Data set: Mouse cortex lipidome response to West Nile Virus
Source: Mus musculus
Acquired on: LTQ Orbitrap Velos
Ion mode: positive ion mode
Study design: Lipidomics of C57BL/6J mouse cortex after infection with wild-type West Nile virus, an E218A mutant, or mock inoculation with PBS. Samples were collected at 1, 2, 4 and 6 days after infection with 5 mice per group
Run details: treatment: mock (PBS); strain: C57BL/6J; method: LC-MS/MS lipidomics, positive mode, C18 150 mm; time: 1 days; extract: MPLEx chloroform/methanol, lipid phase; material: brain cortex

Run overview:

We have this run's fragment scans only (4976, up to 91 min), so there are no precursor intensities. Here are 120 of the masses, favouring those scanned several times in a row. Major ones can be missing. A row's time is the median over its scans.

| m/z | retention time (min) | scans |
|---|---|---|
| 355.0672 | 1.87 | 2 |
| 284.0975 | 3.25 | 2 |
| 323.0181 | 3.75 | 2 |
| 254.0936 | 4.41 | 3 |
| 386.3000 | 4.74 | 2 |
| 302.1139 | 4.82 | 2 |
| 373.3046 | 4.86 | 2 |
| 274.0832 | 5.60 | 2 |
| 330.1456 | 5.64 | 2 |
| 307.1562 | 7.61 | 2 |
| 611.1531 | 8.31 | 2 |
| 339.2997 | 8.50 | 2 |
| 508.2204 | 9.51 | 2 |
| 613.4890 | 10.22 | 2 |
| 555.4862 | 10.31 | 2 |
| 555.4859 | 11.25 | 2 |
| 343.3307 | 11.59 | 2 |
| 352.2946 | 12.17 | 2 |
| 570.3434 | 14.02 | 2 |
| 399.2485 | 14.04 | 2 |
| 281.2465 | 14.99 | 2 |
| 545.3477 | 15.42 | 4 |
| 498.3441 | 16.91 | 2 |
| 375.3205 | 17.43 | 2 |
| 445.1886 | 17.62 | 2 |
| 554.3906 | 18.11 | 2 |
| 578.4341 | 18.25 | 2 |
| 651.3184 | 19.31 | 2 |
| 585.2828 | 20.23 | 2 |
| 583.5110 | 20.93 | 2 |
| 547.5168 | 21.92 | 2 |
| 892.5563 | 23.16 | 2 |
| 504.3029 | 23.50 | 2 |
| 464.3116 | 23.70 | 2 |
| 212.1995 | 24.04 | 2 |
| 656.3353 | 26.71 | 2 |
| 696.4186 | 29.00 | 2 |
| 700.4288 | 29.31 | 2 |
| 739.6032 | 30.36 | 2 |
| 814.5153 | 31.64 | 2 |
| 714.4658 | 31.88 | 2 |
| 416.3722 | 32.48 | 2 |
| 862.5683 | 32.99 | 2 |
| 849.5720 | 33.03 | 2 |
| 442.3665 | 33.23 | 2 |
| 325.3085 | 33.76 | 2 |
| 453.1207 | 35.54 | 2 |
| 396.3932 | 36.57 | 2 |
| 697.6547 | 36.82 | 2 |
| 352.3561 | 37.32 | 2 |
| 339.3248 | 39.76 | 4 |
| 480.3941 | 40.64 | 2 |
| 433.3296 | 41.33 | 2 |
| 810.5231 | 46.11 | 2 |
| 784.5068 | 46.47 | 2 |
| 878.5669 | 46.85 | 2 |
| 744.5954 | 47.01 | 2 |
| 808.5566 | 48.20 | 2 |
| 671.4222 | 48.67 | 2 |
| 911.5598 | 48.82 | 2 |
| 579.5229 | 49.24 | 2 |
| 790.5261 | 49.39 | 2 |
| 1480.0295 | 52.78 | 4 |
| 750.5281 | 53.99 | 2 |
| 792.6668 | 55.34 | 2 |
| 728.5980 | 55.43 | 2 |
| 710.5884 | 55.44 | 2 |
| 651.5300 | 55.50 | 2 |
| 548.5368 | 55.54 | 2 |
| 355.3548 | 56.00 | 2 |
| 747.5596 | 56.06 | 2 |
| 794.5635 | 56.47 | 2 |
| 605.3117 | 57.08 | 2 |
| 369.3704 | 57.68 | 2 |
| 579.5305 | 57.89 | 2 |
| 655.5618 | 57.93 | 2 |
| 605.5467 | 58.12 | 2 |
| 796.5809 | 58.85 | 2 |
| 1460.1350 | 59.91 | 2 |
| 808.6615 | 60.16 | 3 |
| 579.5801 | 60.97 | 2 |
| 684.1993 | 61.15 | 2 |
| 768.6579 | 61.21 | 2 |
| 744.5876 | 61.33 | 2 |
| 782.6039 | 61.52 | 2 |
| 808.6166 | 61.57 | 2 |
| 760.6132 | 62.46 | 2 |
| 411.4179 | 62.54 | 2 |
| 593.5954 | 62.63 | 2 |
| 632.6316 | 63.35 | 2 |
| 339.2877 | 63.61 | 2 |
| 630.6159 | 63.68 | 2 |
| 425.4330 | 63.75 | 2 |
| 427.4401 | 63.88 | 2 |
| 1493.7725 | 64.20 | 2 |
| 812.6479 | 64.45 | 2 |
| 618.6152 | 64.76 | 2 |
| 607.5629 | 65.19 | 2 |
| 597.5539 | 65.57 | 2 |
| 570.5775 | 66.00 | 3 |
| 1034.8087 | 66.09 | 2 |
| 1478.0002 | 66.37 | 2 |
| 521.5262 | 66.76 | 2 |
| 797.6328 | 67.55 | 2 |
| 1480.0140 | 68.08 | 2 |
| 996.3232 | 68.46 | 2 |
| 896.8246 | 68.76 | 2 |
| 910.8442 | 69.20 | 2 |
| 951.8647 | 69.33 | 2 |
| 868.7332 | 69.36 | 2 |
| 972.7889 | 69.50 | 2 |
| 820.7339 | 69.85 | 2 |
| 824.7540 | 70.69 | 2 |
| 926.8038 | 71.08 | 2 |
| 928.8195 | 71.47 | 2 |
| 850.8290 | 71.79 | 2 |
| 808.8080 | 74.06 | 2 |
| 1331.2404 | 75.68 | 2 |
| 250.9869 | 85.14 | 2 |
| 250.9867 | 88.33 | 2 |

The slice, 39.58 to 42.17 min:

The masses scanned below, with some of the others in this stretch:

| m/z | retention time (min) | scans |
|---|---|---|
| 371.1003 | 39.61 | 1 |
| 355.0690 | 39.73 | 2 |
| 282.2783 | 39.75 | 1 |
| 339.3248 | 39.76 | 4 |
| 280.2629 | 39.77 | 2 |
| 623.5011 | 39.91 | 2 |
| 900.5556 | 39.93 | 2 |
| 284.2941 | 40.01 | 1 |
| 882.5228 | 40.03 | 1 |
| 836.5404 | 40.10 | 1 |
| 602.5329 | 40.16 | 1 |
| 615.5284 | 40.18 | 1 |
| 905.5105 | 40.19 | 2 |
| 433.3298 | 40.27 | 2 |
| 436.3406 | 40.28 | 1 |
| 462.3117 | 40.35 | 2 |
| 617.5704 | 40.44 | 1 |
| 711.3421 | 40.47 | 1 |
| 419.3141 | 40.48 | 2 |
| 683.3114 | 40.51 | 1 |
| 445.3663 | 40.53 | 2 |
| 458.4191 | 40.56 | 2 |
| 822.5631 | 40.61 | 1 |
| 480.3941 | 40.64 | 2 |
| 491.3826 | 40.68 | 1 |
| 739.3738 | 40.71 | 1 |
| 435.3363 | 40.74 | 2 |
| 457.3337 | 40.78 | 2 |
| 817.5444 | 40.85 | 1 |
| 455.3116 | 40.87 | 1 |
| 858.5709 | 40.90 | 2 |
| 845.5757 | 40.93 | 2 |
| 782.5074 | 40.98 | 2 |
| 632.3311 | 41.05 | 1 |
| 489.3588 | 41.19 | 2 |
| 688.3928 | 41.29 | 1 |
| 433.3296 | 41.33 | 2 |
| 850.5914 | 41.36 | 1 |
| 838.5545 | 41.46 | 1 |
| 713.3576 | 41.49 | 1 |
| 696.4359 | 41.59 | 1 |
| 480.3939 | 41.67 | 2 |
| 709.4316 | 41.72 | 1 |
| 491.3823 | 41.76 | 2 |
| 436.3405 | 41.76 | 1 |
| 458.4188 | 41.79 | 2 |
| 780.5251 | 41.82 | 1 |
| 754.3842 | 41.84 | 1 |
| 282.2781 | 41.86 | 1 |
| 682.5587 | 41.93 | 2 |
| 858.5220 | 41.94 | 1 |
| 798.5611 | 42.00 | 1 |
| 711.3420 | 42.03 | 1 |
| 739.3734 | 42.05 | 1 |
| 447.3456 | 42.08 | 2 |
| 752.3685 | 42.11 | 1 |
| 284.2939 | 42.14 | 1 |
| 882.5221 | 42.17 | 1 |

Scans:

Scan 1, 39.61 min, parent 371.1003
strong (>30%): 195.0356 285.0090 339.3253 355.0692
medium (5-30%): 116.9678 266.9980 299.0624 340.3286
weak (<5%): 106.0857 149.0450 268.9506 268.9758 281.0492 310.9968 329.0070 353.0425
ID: Likely siloxane background ion. A better scan would help confirm this. (p = 0.93)

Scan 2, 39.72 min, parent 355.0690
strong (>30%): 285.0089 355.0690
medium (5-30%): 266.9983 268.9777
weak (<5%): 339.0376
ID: Likely siloxane background ion. (p = 0.95)

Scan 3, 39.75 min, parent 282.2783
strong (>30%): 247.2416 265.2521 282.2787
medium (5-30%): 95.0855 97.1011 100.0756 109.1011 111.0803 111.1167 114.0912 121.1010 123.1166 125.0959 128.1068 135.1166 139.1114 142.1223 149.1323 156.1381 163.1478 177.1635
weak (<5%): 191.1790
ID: Tentatively the lipid FA 18:1 amide (C18H35NO, [M+H]+). (p = 0.53).
Assigned peaks:
- 95.0855: C7H11+
- 97.1011: C7H13+
- 100.0756: C5H10NO+
- 109.1011: C8H13+
- 111.0803: C7H11O+
- 111.1167: C8H15+
- 114.0912: C6H12NO+
- 121.1010: C9H13+
- 123.1166: C9H15+
- 125.0959: C8H13O+
- 128.1068: C7H14NO+
- 135.1166: C10H15+
- 139.1114: C9H15O+
- 142.1223: C8H16NO+
- 149.1323: C11H17+
- 156.1381: C9H18NO+
- 247.2416: C18H31+
- 265.2521: C18H33O+
- 282.2787: C18H36NO+ precursor

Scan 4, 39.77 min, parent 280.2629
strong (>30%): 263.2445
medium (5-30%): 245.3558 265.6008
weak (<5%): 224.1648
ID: Ion formula C18H34NO+; adduct and structure open. A better scan would help confirm this. Much of the strong signal is not assigned to this ion.

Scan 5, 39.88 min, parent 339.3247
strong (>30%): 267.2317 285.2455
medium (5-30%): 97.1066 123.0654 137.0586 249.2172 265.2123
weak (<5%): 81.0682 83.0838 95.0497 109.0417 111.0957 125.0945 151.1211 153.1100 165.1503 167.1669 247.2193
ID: Tentatively the lipid FA 18:1 ester of butanol (C22H42O2, [M+H]+). (p = 0.55).
Assigned peaks:
- 95.0497: C6H7O+
- 267.2317: C17H31O2+

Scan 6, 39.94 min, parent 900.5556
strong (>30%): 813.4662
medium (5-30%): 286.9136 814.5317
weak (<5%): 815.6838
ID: Ion formula probably C47H83NO13P+. This ion alone may not settle the call. Much of the strong signal is not assigned to this ion.

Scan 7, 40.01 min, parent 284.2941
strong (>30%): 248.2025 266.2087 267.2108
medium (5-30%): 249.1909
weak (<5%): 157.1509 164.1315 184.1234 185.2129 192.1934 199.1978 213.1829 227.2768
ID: Ion formula probably C18H38NO+. Much of the strong signal is not assigned to this ion.

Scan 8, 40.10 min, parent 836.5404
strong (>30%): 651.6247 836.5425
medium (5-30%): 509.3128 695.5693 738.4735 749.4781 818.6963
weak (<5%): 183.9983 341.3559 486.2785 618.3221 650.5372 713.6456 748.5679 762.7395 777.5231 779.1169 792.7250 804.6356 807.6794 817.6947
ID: Ion formula probably C46H79NO10P+. A better scan would help confirm this. Much of the strong signal is not assigned to this ion.

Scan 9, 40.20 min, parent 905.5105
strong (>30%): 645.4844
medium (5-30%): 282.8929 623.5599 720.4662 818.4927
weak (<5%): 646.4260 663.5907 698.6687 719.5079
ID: Tentatively the lipid PI 38:6 (C47H79O13P, [M+Na]+). (p = 0.51)

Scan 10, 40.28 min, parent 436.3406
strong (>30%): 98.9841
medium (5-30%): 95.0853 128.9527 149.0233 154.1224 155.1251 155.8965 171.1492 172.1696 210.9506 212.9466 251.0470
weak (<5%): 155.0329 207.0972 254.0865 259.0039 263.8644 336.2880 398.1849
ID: Ion formula probably C26H46NO4+. This ion alone may not settle the call. Much of the strong signal is not assigned to this ion.

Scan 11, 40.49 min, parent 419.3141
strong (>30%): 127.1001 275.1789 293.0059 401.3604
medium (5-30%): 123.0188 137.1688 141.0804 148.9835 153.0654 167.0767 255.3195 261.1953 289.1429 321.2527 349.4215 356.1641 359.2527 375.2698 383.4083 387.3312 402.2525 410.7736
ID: Ion formula C26H43O4+; adduct and structure open. A better scan would help confirm this.

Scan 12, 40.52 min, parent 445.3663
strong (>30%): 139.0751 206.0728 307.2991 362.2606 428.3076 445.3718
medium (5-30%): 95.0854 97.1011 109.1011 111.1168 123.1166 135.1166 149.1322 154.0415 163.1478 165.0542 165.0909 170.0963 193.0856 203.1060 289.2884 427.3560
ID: Mass differences fit H2O to 427.3560. Low-mass fragments fit 170.0963 C12H12N+, 163.1478 C12H19+, 149.1322 C11H17+, 135.1166 C10H15+, 123.1166 C9H15+, 111.1168 C8H15+, 109.1011 C8H13+, 97.1011 C7H13+, 95.0854 C7H11+. No formula scored well. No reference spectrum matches.

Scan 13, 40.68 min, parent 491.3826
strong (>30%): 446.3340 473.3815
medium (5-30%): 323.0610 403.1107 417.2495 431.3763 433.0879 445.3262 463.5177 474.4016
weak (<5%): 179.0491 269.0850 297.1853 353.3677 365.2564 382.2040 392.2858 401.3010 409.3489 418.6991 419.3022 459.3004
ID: Ion formula probably C29H51N2O4+. A better scan would help confirm this. Much of the strong signal is not assigned to this ion.

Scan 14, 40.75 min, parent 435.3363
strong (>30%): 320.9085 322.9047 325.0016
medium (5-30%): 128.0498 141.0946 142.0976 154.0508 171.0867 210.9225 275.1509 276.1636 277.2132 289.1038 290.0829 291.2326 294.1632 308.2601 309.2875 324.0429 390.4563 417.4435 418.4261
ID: Low-mass fragments fit 171.0867 C6H11N4O2+, 128.0498 C9H6N+. No formula scored well. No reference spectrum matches.

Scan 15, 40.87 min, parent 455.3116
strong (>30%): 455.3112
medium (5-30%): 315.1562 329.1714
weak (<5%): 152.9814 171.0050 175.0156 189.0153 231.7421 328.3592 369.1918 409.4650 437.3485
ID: [M+Na]+ of C27H44O4; a weak lead is CC(C)CCCCCCCOC(=O)c1ccccc1C(=O)OCCCCCCC(C)C or something close to it. (p = 0.50).
Assigned peaks:
- 189.0153: C8H6NaO4+
- 315.1562: C17H24NaO4+
- 329.1714: C18H26NaO4+
- 455.3112: C27H44NaO4+ precursor

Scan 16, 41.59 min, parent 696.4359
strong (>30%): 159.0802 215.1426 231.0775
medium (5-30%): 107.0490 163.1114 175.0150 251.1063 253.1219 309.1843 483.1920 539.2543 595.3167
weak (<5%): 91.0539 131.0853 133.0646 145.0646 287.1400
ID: Low-mass fragments fit 163.1114 C11H15O+, 107.0490 C7H7O+. Candidate ion formulas, none certain: C41H63NO6P+, score 0.15. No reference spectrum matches.

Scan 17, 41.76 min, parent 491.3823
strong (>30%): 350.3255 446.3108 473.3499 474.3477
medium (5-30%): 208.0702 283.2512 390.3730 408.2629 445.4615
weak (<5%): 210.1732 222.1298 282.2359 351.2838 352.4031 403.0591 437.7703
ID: Ion formula probably C29H51N2O4+. A better scan would help confirm this.

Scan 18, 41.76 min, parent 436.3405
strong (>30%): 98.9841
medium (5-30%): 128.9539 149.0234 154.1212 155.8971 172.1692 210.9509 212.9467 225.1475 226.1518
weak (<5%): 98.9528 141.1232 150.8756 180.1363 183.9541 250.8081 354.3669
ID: Ion formula probably C26H46NO4+. A better scan would help confirm this. Much of the strong signal is not assigned to this ion.

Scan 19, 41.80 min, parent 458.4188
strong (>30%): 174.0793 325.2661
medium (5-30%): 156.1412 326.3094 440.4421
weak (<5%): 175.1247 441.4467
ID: Ion formula C27H56NO4+; adduct and structure open. A better scan would help confirm this. Much of the strong signal is not assigned to this ion.

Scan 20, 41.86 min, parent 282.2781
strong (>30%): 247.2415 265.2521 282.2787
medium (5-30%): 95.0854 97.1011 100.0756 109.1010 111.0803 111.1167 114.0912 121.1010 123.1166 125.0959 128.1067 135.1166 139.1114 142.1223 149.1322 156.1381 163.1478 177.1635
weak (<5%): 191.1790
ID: Tentatively the lipid FA 18:1 amide (C18H35NO, [M+H]+). (p = 0.53).
Assigned peaks:
- 95.0854: C7H11+
- 97.1011: C7H13+
- 100.0756: C5H10NO+
- 109.1010: C8H13+
- 111.0803: C7H11O+
- 111.1167: C8H15+
- 114.0912: C6H12NO+
- 121.1010: C9H13+
- 123.1166: C9H15+
- 125.0959: C8H13O+
- 128.1067: C7H14NO+
- 135.1166: C10H15+
- 139.1114: C9H15O+
- 142.1223: C8H16NO+
- 149.1322: C11H17+
- 156.1381: C9H18NO+
- 247.2415: C18H31+
- 265.2521: C18H33O+
- 282.2787: C18H36NO+ precursor

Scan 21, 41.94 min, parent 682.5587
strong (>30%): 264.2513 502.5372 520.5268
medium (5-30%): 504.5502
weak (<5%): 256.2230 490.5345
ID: Likely inorganic or metal-containing ion. (p = 0.80)

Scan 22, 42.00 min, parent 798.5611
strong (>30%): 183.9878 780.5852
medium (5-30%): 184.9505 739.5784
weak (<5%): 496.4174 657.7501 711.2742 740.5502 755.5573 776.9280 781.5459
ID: Ion formula probably C44H81NO9P+. A better scan would help confirm this. Much of the strong signal is not assigned to this ion.

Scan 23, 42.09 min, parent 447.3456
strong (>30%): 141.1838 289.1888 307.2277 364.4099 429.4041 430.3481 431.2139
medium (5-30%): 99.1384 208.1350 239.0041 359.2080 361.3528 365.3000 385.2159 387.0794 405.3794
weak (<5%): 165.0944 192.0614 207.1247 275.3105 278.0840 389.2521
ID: Ion formula probably C28H47O4+. A better scan would help confirm this.

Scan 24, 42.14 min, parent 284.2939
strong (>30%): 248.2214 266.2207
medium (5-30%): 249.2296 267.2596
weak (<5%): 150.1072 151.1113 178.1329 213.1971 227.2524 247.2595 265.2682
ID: Ion formula probably C18H38NO+. Much of the strong signal is not assigned to this ion.

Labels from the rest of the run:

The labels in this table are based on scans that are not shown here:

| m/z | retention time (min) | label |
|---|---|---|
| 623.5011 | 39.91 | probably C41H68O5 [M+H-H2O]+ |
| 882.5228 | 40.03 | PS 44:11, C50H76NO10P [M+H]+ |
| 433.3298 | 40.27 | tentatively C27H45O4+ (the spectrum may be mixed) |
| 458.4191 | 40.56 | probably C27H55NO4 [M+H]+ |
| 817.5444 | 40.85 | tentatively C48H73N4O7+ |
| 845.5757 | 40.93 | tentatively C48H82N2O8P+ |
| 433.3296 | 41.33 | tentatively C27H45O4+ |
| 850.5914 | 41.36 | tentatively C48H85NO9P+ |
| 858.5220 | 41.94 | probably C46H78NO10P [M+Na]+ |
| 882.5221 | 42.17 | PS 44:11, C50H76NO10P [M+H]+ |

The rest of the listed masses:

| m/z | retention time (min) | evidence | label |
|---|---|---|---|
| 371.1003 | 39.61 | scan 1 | probably a siloxane background ion |
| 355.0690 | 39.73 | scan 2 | probably a siloxane background ion |
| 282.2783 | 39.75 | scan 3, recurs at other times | tentatively FA 18:1 amide, C18H35NO [M+H]+, usually a lab contaminant (perhaps background, or a peak's tail) |
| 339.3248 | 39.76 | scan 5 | tentatively FA 18:1 ester of butanol, C22H42O2 [M+H]+ |
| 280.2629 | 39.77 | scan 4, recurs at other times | probably C18H34NO+ (the spectrum may be mixed) (perhaps background, or a peak's tail) |
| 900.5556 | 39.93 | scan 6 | tentatively C47H83NO13P+ (the spectrum may be mixed) |
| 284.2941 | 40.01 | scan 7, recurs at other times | tentatively C18H38NO+ (the spectrum may be mixed) (perhaps background, or a peak's tail) |
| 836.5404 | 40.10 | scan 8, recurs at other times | tentatively C46H79NO10P+ (the spectrum may be mixed) (perhaps background, or a peak's tail) |
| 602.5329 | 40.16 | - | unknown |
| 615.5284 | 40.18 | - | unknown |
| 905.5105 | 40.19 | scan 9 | tentatively PI 38:6, C47H79O13P [M+Na]+ |
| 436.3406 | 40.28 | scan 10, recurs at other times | tentatively C26H46NO4+ (the spectrum may be mixed) (perhaps background, or a peak's tail) |
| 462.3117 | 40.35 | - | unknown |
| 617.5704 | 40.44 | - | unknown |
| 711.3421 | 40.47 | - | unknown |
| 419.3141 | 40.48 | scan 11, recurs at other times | probably C26H43O4+ (perhaps background, or a peak's tail) |
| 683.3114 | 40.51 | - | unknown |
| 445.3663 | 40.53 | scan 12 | unknown |
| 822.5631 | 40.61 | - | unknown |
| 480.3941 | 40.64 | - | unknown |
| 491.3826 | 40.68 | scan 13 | tentatively C29H51N2O4+ (the spectrum may be mixed) |
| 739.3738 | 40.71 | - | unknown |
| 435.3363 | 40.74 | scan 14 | unknown |
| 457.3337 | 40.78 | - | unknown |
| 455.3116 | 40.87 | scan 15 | tentatively CC(C)CCCCCCCOC(=O)c1ccccc1C(=O)OCCCCCCC(C)C or an isomer, C27H44O4 [M+Na]+, usually a lab contaminant |
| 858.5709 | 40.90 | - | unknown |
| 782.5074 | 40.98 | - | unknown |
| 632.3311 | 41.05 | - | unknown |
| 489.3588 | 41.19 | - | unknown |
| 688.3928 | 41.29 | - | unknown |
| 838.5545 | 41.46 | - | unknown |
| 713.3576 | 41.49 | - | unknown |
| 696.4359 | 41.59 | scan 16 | unknown |
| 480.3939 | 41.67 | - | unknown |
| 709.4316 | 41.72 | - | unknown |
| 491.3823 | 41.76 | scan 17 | tentatively C29H51N2O4+ |
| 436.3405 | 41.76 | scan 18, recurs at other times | tentatively C26H46NO4+ (the spectrum may be mixed) (perhaps background, or a peak's tail) |
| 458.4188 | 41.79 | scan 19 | probably C27H56NO4+ (the spectrum may be mixed) |
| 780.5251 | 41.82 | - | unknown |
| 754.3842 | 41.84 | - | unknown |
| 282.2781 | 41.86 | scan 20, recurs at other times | tentatively FA 18:1 amide, C18H35NO [M+H]+, usually a lab contaminant (perhaps background, or a peak's tail) |
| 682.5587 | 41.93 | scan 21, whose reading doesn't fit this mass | unknown |
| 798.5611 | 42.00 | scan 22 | tentatively C44H81NO9P+ (the spectrum may be mixed) |
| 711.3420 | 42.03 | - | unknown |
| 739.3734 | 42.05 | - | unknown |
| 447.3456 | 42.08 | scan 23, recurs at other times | tentatively C28H47O4+ (perhaps background, or a peak's tail) |
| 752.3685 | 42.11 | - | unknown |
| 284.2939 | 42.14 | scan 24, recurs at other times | tentatively C18H38NO+ (the spectrum may be mixed) (perhaps background, or a peak's tail) |